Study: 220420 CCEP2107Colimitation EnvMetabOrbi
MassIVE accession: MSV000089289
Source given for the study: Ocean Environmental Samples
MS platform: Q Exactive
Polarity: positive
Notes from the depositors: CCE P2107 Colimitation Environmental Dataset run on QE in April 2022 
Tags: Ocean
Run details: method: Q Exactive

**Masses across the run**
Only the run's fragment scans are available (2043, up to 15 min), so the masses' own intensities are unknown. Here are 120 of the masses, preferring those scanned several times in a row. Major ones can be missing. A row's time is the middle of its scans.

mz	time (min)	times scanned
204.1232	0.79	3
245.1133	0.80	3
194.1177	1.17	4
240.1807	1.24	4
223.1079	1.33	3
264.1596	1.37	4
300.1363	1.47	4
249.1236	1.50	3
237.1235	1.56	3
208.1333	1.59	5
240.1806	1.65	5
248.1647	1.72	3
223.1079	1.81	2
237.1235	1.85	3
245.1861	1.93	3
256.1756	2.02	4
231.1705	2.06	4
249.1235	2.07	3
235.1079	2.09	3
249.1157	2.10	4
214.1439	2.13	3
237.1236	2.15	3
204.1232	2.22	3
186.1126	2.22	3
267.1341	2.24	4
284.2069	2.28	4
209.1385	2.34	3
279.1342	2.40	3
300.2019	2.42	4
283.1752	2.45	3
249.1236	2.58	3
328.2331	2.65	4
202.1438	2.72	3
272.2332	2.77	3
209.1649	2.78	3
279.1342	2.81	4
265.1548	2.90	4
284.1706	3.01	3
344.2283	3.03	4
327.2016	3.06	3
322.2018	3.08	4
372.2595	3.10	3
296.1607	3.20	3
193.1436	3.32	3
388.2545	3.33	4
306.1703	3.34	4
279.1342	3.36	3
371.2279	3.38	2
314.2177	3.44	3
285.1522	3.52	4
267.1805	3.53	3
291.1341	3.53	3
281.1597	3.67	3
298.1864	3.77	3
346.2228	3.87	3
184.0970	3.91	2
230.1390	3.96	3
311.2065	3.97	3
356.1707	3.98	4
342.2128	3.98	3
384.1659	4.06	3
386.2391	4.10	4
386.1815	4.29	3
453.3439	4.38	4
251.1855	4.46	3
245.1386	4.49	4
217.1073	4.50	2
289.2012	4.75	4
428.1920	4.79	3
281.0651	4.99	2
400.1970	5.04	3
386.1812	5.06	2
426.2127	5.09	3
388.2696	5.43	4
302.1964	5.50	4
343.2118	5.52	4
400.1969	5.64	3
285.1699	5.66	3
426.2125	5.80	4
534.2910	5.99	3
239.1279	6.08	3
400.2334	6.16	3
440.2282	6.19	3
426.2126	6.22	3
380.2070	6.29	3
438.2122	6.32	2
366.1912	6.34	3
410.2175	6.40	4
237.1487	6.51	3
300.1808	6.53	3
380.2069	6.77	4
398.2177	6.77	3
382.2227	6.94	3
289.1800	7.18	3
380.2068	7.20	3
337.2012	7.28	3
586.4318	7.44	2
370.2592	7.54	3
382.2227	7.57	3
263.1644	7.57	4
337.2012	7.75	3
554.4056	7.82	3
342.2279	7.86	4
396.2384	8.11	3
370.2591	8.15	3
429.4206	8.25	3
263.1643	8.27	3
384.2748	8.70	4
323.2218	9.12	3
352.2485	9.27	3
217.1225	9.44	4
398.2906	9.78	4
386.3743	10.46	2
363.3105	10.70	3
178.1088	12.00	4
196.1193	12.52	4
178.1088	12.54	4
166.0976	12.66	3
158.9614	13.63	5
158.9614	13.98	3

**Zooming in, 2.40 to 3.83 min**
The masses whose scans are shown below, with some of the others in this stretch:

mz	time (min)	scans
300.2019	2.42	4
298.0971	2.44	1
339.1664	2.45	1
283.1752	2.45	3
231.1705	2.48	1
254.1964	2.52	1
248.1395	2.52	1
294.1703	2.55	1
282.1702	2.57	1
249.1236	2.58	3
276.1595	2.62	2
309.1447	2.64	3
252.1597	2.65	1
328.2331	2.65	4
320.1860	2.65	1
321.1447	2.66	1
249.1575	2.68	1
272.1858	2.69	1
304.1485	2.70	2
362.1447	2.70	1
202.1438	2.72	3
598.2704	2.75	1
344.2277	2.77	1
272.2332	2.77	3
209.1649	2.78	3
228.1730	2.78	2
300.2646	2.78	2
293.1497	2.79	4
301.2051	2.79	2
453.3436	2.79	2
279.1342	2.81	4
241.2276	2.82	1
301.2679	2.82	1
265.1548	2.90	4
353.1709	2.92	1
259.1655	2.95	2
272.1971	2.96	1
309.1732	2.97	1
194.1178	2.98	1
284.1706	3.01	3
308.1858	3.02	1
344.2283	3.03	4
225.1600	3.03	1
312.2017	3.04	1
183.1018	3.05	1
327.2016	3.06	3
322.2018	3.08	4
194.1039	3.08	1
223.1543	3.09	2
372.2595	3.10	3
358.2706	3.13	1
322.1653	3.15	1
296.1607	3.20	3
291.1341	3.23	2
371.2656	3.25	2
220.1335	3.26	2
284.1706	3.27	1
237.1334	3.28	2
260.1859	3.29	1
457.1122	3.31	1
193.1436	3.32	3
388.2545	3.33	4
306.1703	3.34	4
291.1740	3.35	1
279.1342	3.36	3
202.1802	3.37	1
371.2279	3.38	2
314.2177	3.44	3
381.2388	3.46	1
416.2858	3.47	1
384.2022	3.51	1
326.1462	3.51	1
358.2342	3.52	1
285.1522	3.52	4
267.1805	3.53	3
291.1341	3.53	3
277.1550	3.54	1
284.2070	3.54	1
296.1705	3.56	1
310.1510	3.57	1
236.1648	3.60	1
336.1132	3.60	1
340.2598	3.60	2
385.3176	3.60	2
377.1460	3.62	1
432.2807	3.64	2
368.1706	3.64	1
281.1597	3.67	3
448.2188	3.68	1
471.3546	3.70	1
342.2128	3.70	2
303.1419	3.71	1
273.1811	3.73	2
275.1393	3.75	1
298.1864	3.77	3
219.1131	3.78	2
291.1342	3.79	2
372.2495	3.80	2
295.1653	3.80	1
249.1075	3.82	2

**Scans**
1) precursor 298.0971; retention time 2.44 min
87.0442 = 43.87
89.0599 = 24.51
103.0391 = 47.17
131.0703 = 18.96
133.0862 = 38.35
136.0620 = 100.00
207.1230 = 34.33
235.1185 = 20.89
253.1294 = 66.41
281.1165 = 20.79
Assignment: Ion formula probably C11H16N5O3S+. The call may need more than this one scan.
Peak formulas, by exact mass: 87.0442: C4H7O2+; 103.0391: C4H7O3+; 131.0703: C6H11O3+; 136.0620: C5H6N5+; 235.1185: C11H15N4O2+
Ranked candidates for C11H15N5O3S [M+H]+: 5'-methylthioadenosine, CSCC1OC(n2cnc3c(N)ncnc32)C(O)C1O 20%; other 80%

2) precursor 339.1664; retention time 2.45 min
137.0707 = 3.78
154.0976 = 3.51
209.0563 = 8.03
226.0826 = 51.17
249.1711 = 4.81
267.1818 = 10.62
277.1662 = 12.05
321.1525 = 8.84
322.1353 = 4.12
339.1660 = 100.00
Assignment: Ion formula probably C15H23N4O5+.
Peak formulas, by exact mass: 137.0707: C7H9N2O+; 154.0976: C7H12N3O+; 209.0563: C9H9N2O4+; 226.0826: C9H12N3O4+; 249.1711: C13H21N4O+; 267.1818: C13H23N4O2+; 277.1662: C14H21N4O2+; 339.1660: C15H23N4O5+ (precursor)

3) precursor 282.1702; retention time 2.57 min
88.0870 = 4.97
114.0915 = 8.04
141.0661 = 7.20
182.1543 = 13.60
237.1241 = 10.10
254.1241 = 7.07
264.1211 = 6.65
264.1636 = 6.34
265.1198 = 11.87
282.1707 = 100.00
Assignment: C15H24NO4+; most likely C15H23NO4 as [M+H]+. No structure assigned.

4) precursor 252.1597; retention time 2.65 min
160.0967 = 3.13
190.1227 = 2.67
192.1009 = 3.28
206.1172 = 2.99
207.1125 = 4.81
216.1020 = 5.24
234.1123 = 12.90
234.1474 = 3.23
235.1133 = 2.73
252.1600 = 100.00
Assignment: Ion formula probably C14H22NO3+.

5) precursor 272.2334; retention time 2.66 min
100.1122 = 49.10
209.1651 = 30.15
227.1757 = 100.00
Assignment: Ranked ion formulas (unconfirmed): C14H30N3O2+ 0.80. The first would be C14H29N3O2 as [M+H]+. Under C14H30N3O2+: peaks explained: 227.1757 C12H23N2O2+, 209.1651 C12H21N2O+, 100.1122 C6H14N+. Neutral losses: C2H7N to 227.1757.

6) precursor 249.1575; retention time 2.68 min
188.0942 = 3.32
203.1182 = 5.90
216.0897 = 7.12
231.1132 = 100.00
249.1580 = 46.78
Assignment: Composition C12H22N2NaO2+; not identified further. This ion alone may not settle the call. Much of the strong signal is not assigned to this ion.

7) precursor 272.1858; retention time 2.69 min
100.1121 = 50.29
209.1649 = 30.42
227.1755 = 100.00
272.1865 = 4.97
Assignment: Ion formula probably C14H26NO4+. This ion alone may not settle the call. Much of the strong signal is not assigned to this ion.

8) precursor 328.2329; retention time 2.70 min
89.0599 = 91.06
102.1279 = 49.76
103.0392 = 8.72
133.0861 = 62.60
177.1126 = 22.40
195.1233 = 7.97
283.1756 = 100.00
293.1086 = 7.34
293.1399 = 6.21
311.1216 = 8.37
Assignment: Ion formula probably C14H34NO7+.
Peak formulas, by exact mass: 89.0599: C4H9O2+; 103.0392: C4H7O3+; 177.1126: C8H17O4+; 195.1233: C8H19O5+; 283.1756: C12H27O7+

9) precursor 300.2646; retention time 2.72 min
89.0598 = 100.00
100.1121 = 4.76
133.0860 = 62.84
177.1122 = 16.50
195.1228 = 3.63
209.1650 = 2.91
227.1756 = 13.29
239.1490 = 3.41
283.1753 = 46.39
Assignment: Small ions: 89.0598 C4H9O2+.

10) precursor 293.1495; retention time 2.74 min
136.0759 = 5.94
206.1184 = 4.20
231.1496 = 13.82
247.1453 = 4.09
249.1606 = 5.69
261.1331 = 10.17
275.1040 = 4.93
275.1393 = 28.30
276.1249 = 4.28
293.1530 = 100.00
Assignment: Neutral losses: H2O to 275.1393, CO2 to 249.1606, CH2O2 to 247.1453. Small ions: 136.0759 C8H10NO+.

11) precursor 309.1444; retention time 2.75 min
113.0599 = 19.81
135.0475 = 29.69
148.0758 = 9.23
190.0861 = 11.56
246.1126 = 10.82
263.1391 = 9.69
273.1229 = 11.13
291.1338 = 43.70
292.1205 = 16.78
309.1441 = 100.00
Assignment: Composition C15H21N2O5+; not identified further. This scan alone may not settle the call.
Peak formulas, by exact mass: 113.0599: C6H9O2+; 148.0758: C9H10NO+; 190.0861: C11H12NO2+; 246.1126: C14H16NO3+; 263.1391: C14H19N2O3+; 273.1229: C15H17N2O3+; 291.1338: C15H19N2O4+; 309.1441: C15H21N2O5+ (precursor)

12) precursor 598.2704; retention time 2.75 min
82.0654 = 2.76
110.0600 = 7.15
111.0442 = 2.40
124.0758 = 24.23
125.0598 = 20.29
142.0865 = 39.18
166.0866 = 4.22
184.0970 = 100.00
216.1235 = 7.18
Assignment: Ion formula probably C25H44NO15+.
Peak formulas, by exact mass: 110.0600: C6H8NO+; 124.0758: C7H10NO+; 125.0598: C7H9O2+; 142.0865: C7H12NO2+; 166.0866: C9H12NO2+; 184.0970: C9H14NO3+; 216.1235: C10H18NO4+

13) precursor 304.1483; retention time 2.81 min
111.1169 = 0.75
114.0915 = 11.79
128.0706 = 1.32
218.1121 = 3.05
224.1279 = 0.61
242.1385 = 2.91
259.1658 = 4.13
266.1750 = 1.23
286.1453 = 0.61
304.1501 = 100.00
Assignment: Small ions: 114.0915 C6H12NO+, 111.1169 C8H15+.

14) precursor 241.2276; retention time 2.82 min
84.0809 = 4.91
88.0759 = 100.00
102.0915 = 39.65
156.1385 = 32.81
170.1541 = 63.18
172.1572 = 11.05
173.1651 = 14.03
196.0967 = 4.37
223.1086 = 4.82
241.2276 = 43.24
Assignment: Composition C14H29N2O+; not identified further. This scan alone may not settle the call.
Peak formulas, by exact mass: 84.0809: C5H10N+; 88.0759: C4H10NO+; 102.0915: C5H12NO+; 156.1385: C9H18NO+; 170.1541: C10H20NO+; 173.1651: C9H21N2O+; 241.2276: C14H29N2O+ (precursor)

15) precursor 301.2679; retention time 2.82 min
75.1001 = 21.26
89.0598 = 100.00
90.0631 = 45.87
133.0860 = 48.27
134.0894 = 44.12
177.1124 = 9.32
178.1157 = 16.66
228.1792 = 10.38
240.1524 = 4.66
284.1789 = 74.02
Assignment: Small ions: 89.0598 C4H9O2+.

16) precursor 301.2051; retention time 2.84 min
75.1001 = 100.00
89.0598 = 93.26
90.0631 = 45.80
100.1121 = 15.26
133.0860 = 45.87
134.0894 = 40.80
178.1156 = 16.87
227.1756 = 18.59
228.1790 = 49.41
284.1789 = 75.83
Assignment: Neutral losses: NH3 to 284.1789. Small ions: 100.1121 C6H14N+, 89.0598 C4H9O2+.

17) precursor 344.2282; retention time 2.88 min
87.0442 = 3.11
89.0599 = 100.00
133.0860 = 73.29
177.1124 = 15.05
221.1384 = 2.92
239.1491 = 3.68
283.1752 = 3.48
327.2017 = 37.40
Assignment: Best structure, with high confidence: heptaethylene glycol, OCCOCCOCCOCCOCCOCCOCCO (C14H30O8, [M+NH4]+).
Peak formulas, by exact mass: 89.0599: C4H9O2+; 177.1124: C8H17O4+; 327.2017: C14H31O8+
Ranked candidates for C14H30O8 [M+NH4]+: heptaethylene glycol, OCCOCCOCCOCCOCCOCCOCCO 96%; other 4%

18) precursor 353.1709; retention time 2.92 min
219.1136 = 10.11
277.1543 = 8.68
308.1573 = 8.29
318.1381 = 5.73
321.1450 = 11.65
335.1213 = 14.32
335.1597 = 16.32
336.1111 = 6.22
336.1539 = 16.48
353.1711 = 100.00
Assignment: C17H25N2O6+; most likely C17H24N2O6 as [M+H]+. No structure assigned. This scan alone may not settle the call.
Peak formulas, by exact mass: 219.1136: C12H15N2O2+; 277.1543: C15H21N2O3+; 321.1450: C16H21N2O5+; 335.1597: C17H23N2O5+; 353.1711: C17H25N2O6+ (precursor)

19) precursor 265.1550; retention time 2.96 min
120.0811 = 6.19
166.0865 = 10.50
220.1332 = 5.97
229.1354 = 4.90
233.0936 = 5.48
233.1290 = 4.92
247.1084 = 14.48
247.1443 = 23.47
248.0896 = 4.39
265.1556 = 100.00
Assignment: C14H21N2O3+; most likely C14H20N2O3 as [M+H]+. No structure assigned.
Peak formulas, by exact mass: 120.0811: C8H10N+; 166.0865: C9H12NO2+; 220.1332: C13H18NO2+; 233.1290: C13H17N2O2+; 247.1443: C14H19N2O2+; 265.1556: C14H21N2O3+ (precursor)

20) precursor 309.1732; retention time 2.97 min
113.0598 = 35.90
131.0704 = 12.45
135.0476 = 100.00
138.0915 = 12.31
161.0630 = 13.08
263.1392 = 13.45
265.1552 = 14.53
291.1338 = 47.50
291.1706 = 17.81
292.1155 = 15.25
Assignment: Small ions: 138.0915 C8H12NO+, 131.0704 C6H11O3+.

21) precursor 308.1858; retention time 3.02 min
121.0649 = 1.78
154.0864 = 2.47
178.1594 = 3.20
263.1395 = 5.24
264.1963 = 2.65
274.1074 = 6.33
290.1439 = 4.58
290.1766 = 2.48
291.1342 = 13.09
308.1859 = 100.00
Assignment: Composition C17H26NO4+; not identified further. This ion alone may not settle the call.

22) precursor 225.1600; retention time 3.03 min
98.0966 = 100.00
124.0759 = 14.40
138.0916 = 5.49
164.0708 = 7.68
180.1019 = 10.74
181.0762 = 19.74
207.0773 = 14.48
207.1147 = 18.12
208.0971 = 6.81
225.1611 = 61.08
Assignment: Composition C12H21N2O2+; not identified further.
Peak formulas, by exact mass: 98.0966: C6H12N+; 124.0759: C7H10NO+; 138.0916: C8H12NO+; 180.1019: C10H14NO2+; 225.1611: C12H21N2O2+ (precursor)

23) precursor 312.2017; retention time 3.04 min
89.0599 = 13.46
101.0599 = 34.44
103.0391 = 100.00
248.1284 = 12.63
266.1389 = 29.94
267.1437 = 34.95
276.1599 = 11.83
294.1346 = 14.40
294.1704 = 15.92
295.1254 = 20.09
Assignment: C13H30NO7+; most likely C13H26O7 as [M+NH4]+. No structure assigned. This scan alone may not settle the call.
Peak formulas, by exact mass: 89.0599: C4H9O2+; 101.0599: C5H9O2+; 103.0391: C4H7O3+; 267.1437: C11H23O7+
Ranked candidates for C13H26O7 [M+NH4]+: CC(=O)COCCOCCOCCOCCOCCO 21%; other 79%

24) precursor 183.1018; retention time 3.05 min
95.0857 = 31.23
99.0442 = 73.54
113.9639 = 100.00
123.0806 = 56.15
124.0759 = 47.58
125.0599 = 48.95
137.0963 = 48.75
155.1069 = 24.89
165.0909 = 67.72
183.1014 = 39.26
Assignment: C10H15O3+; most likely C10H14O3 as [M+H]+. No structure assigned.
Peak formulas, by exact mass: 95.0857: C7H11+; 99.0442: C5H7O2+; 123.0806: C8H11O+; 125.0599: C7H9O2+; 137.0963: C9H13O+; 155.1069: C9H15O2+; 165.0909: C10H13O2+; 183.1014: C10H15O3+ (precursor)

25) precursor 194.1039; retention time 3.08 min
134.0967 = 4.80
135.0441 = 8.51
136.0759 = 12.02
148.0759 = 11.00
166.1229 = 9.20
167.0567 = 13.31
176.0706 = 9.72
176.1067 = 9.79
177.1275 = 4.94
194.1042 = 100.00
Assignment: Ion formula probably C8H12N5O+. The call may need more than this one scan.

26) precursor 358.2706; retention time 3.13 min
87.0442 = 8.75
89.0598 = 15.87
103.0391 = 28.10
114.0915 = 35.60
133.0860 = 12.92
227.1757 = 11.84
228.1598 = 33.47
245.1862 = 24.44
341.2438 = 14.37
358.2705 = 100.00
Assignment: Tentatively 6-[6-(6-aminohexanoylamino)hexanoylamino]hexanoic acid, NCCCCCC(=O)NCCCCCC(=O)NCCCCCC(=O)O (C18H35N3O4, [M+H]+).
Peak formulas, by exact mass: 87.0442: C4H7O2+; 103.0391: C4H7O3+; 114.0915: C6H12NO+; 227.1757: C12H23N2O2+; 228.1598: C12H22NO3+; 245.1862: C12H25N2O3+; 341.2438: C18H33N2O4+; 358.2705: C18H36N3O4+ (precursor)
Ranked candidates for C18H35N3O4 [M+H]+: 6-[6-(6-aminohexanoylamino)hexanoylamino]hexanoic acid, NCCCCCC(=O)NCCCCCC(=O)NCCCCCC(=O)O 67%; other 33%

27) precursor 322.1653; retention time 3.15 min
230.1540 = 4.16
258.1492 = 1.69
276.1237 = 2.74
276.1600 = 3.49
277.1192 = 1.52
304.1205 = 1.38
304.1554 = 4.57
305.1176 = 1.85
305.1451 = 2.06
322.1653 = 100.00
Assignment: C17H24NO5+; most likely C17H23NO5 as [M+H]+. No structure assigned.
Peak formulas, by exact mass: 230.1540: C15H20NO+; 258.1492: C16H20NO2+; 276.1237: C15H18NO4+; 276.1600: C16H22NO3+; 304.1554: C17H22NO4+; 322.1653: C17H24NO5+ (precursor)

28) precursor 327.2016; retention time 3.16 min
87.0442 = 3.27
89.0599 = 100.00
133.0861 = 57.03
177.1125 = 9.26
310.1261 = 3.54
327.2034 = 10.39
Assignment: This mass peaks at the same time as that of scan 17, and together they fit one molecule, C14H30O8, as [M+NH4]+ there and [M+H]+ here. The ion is then C14H31O8+.
Peak formulas, by exact mass: 89.0599: C4H9O2+; 177.1125: C8H17O4+; 327.2034: C14H31O8+ (precursor)

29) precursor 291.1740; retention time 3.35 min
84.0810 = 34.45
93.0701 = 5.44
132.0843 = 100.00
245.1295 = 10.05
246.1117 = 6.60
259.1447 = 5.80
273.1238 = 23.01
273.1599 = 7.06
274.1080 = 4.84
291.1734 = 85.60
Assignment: C13H27N2O3S+; most likely C13H26N2O3S as [M+H]+. No structure assigned.
Peak formulas, by exact mass: 84.0810: C5H10N+; 93.0701: C7H9+; 132.0843: C6H14NS+; 291.1734: C13H27N2O3S+ (precursor)

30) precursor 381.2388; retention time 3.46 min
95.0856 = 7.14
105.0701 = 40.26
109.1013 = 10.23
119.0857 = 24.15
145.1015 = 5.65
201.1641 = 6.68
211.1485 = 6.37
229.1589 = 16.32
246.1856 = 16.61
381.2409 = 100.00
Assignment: C20H33N2O5+ fits the precursor's mass; [M+H]+ of C20H32N2O5. Structure not assigned.
Peak formulas, by exact mass: 95.0856: C7H11+; 105.0701: C8H9+; 109.1013: C8H13+; 119.0857: C9H11+; 145.1015: C11H13+; 201.1641: C15H21+; 229.1589: C16H21O+; 246.1856: C16H24NO+; 381.2409: C20H33N2O5+ (precursor)

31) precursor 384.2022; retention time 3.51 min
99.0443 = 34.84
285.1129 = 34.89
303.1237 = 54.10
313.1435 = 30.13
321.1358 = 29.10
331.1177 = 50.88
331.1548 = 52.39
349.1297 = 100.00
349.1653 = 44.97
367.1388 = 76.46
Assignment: C19H30NO7+; most likely C19H26O7 as [M+NH4]+. No structure assigned.
Peak formulas, by exact mass: 99.0443: C5H7O2+; 285.1129: C17H17O4+; 303.1237: C17H19O5+; 313.1435: C19H21O4+; 331.1548: C19H23O5+; 349.1653: C19H25O6+

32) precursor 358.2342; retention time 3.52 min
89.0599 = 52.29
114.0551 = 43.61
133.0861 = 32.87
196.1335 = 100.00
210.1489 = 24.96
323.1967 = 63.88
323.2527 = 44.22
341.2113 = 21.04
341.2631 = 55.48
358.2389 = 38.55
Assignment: Ion formula probably C17H32N3O5+.
Peak formulas, by exact mass: 114.0551: C5H8NO2+; 196.1335: C11H18NO2+; 210.1489: C12H20NO2+; 323.1967: C17H27N2O4+

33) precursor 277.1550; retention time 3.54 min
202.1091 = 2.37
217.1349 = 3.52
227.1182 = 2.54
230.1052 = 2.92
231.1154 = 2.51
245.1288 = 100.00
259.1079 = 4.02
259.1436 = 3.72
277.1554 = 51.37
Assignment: Ion formula probably C15H21N2O3+.
Peak formulas, by exact mass: 245.1288: C14H17N2O2+; 277.1554: C15H21N2O3+ (precursor)

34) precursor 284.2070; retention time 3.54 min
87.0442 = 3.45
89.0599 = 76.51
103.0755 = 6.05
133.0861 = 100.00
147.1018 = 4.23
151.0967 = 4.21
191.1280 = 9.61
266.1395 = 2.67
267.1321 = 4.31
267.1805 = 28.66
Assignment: C12H30NO6+; most likely C12H26O6 as [M+NH4]+. No structure assigned.
Peak formulas, by exact mass: 89.0599: C4H9O2+; 103.0755: C5H11O2+; 147.1018: C7H15O3+; 151.0967: C6H15O4+; 191.1280: C9H19O4+; 267.1805: C12H27O6+
Ranked candidates for C12H26O6 [M+NH4]+: CC(CO)OCC(C)OCCOCCOCCO (in silico) 5%; CC(O)COC(C)COCCOCCOCCO (in silico) 5%; COCCOCCOCCOCCOC(C)CO 3%; other 87%

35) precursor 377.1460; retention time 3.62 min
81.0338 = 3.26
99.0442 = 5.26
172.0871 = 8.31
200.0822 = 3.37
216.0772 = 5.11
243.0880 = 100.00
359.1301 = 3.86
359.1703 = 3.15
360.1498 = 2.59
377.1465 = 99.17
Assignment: Riboflavin, C17H20N4O6, [M+H]+, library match (level 2). SMILES C(O)C(O)C(O)C(O)Cn1c2nc(=O)nc(O)c-2nc2cc(C)c(C)cc21.
Peak formulas, by exact mass: 81.0338: C5H5O+; 99.0442: C5H7O2+; 172.0871: C10H10N3+; 200.0822: C11H10N3O+; 216.0772: C11H10N3O2+; 243.0880: C12H11N4O2+; 377.1465: C17H21N4O6+ (precursor)

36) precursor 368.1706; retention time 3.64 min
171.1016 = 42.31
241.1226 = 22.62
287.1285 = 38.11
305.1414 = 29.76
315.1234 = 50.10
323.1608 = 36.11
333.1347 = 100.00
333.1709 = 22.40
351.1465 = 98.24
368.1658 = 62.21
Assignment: Neutral losses: H2O + NH3 to 333.1347. Small ions: 171.1016 C9H15O3+.

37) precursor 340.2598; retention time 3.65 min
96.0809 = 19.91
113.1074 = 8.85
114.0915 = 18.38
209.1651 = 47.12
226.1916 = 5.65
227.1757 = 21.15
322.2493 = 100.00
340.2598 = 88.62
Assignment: Composition C18H34N3O3+; not identified further.
Peak formulas, by exact mass: 96.0809: C6H10N+; 113.1074: C6H13N2+; 114.0915: C6H12NO+; 209.1651: C12H21N2O+; 226.1916: C12H24N3O+; 227.1757: C12H23N2O2+; 322.2493: C18H32N3O2+; 340.2598: C18H34N3O3+ (precursor)

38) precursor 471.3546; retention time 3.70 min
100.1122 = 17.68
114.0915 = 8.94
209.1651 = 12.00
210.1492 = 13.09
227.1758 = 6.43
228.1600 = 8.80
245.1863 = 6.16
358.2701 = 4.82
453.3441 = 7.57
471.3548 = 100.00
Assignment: C24H47N4O5+; most likely C24H46N4O5 as [M+H]+. No structure assigned. Likely class: Fatty Acyls.
Peak formulas, by exact mass: 100.1122: C6H14N+; 114.0915: C6H12NO+; 209.1651: C12H21N2O+; 210.1492: C12H20NO2+; 227.1758: C12H23N2O2+; 228.1600: C12H22NO3+; 245.1863: C12H25N2O3+; 358.2701: C18H36N3O4+; 453.3441: C24H45N4O4+; 471.3548: C24H47N4O5+ (precursor)

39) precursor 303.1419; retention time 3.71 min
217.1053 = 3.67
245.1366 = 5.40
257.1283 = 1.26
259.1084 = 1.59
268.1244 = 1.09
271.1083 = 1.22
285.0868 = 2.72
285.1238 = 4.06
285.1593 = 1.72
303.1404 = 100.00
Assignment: C12H24NaO7+; most likely C12H24O7 as [M+Na]+. No structure assigned. Likely class: Carboxylic acids and derivatives. This ion alone may not settle the call.
Peak formulas, by exact mass: 217.1053: C8H18NaO5+; 245.1366: C10H22NaO5+; 303.1404: C12H24NaO7+ (precursor)

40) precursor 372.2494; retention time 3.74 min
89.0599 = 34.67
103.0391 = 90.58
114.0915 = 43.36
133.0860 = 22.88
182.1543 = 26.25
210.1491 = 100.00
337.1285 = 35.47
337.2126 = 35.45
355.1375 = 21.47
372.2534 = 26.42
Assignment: C18H34N3O5+; most likely C18H33N3O5 as [M+H]+. No structure assigned.
Peak formulas, by exact mass: 103.0391: C4H7O3+; 114.0915: C6H12NO+; 182.1543: C11H20NO+; 210.1491: C12H20NO2+; 337.2126: C18H29N2O4+; 372.2534: C18H34N3O5+ (precursor)

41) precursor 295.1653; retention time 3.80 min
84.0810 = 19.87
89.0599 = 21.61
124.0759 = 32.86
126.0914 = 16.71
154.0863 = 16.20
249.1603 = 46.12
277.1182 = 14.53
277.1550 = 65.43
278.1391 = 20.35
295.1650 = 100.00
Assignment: Ion formula probably C15H23N2O4+. This ion alone may not settle the call.
Peak formulas, by exact mass: 84.0810: C5H10N+; 124.0759: C7H10NO+; 126.0914: C7H12NO+; 154.0863: C8H12NO2+; 249.1603: C14H21N2O2+; 277.1550: C15H21N2O3+; 278.1391: C15H20NO4+; 295.1650: C15H23N2O4+ (precursor)

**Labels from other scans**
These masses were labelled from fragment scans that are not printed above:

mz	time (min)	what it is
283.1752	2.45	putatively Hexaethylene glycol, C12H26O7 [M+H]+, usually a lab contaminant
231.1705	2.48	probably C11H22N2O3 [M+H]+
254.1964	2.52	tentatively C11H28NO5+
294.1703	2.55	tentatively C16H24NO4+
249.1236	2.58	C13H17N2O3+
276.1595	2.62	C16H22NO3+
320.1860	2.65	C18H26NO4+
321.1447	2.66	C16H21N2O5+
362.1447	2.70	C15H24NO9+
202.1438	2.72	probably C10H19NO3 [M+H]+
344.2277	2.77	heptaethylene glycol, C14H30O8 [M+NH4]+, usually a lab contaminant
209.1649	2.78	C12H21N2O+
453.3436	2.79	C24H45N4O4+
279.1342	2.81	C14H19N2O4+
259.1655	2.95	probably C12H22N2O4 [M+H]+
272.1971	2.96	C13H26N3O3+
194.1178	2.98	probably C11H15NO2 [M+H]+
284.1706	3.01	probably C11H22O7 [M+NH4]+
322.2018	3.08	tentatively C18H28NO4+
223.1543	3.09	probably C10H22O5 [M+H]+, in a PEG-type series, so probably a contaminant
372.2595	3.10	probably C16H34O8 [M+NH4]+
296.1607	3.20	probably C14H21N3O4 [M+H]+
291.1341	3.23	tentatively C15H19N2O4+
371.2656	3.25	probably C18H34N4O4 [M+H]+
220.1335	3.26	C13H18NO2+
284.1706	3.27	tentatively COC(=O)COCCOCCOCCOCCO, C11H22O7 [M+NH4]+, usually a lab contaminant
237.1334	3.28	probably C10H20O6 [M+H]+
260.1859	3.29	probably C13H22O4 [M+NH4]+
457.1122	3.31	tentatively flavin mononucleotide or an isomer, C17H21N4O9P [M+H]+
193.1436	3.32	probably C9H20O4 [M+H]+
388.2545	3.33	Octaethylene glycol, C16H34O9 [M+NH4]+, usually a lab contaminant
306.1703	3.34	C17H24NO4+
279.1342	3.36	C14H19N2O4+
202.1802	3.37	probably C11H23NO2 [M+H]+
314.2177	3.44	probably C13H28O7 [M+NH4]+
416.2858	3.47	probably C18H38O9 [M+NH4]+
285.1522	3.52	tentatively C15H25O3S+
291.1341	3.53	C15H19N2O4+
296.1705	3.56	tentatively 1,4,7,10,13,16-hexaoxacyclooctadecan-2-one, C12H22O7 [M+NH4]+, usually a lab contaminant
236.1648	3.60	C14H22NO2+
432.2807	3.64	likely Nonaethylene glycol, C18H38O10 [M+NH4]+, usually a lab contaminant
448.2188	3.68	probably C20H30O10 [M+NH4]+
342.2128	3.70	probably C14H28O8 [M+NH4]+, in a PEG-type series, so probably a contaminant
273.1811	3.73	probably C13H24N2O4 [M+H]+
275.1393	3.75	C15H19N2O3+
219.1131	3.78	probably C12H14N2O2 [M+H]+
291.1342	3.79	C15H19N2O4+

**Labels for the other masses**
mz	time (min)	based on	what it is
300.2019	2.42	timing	probably [M+NH4]+ of the molecule that gives 283.1752 (putatively Hexaethylene glycol), usually a lab contaminant
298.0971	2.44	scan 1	tentatively C11H16N5O3S+
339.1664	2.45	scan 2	tentatively C15H23N4O5+
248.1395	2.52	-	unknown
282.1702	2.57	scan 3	probably C15H23NO4 [M+H]+
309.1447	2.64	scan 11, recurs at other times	probably C15H21N2O5+ (perhaps background, or a peak's tail)
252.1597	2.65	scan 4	tentatively C14H22NO3+
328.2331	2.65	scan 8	tentatively C14H34NO7+
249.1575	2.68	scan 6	probably C12H22N2NaO2+ (the spectrum may be mixed)
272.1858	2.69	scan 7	tentatively C14H26NO4+ (the spectrum may be mixed)
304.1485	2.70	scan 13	unknown
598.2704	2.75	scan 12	tentatively C25H44NO15+
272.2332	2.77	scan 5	unknown
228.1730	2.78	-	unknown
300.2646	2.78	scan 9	unknown
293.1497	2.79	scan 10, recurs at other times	unknown (perhaps background, or a peak's tail)
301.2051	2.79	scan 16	unknown
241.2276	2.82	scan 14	probably C14H29N2O+
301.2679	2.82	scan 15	unknown
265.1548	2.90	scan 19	probably C14H20N2O3 [M+H]+
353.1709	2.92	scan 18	probably C17H24N2O6 [M+H]+
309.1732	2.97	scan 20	unknown
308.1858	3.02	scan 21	probably C17H26NO4+
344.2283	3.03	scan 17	heptaethylene glycol, C14H30O8 [M+NH4]+, usually a lab contaminant
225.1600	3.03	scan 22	C12H21N2O2+
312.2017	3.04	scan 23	probably C13H26O7 [M+NH4]+
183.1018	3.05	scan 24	probably C10H14O3 [M+H]+
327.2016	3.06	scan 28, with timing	probably [M+H]+ of the molecule that gives 344.2283 (heptaethylene glycol), usually a lab contaminant
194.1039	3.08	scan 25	tentatively C8H12N5O+
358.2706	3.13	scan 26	tentatively 6-[6-(6-aminohexanoylamino)hexanoylamino]hexanoic acid, C18H35N3O4 [M+H]+, usually a lab contaminant
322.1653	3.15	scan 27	probably C17H23NO5 [M+H]+
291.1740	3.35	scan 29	probably C13H26N2O3S [M+H]+
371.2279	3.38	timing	probably [M+H]+ of the molecule that gives 388.2545 (Octaethylene glycol), usually a lab contaminant
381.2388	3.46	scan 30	probably C20H32N2O5 [M+H]+
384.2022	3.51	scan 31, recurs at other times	probably C19H26O7 [M+NH4]+ (perhaps background, or a peak's tail)
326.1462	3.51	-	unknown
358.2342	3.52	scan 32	tentatively C17H32N3O5+
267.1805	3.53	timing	probably [M+H]+ of the molecule that gives 284.2070 (C12H26O6), in a PEG-type series, so probably a contaminant
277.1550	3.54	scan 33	tentatively C15H21N2O3+
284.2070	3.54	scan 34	probably C12H26O6 [M+NH4]+, in a PEG-type series, so probably a contaminant
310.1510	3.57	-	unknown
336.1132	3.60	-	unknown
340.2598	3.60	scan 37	C18H34N3O3+
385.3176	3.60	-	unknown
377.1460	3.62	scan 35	putatively Riboflavin, C17H20N4O6 [M+H]+
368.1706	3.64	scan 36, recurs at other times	unknown (perhaps background, or a peak's tail)
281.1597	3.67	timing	probably [M+H]+ of the molecule that gives 303.1419 (C12H24O7)
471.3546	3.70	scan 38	probably C24H46N4O5 [M+H]+
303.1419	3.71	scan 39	probably C12H24O7 [M+Na]+
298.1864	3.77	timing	probably [M+NH4]+ of the molecule that gives 303.1419 (C12H24O7)
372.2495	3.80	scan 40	probably C18H33N3O5 [M+H]+
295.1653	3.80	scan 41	tentatively C15H23N2O4+
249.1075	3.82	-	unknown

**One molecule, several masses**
- At 2.45 min, 2 masses probably come from one molecule, putatively Hexaethylene glycol (C12H26O7), usually a lab contaminant: 283.1752 [M+H]+ and 300.2019 [M+NH4]+.
- At 3.03 min, 2 masses probably come from one molecule, heptaethylene glycol (C14H30O8), usually a lab contaminant: 344.2283 [M+NH4]+ and 327.2016 [M+H]+.
- At 3.33 min, 2 masses probably come from one molecule, Octaethylene glycol (C16H34O9), usually a lab contaminant: 388.2545 [M+NH4]+ and 371.2279 [M+H]+.
- At 3.54 min, 2 masses probably come from one molecule, C12H26O6, in a PEG-type series, so probably a contaminant: 284.2070 [M+NH4]+ and 267.1805 [M+H]+.
- At 3.71 min, 3 masses probably come from one molecule, C12H24O7: 303.1419 [M+Na]+, 281.1597 [M+H]+ and 298.1864 [M+NH4]+.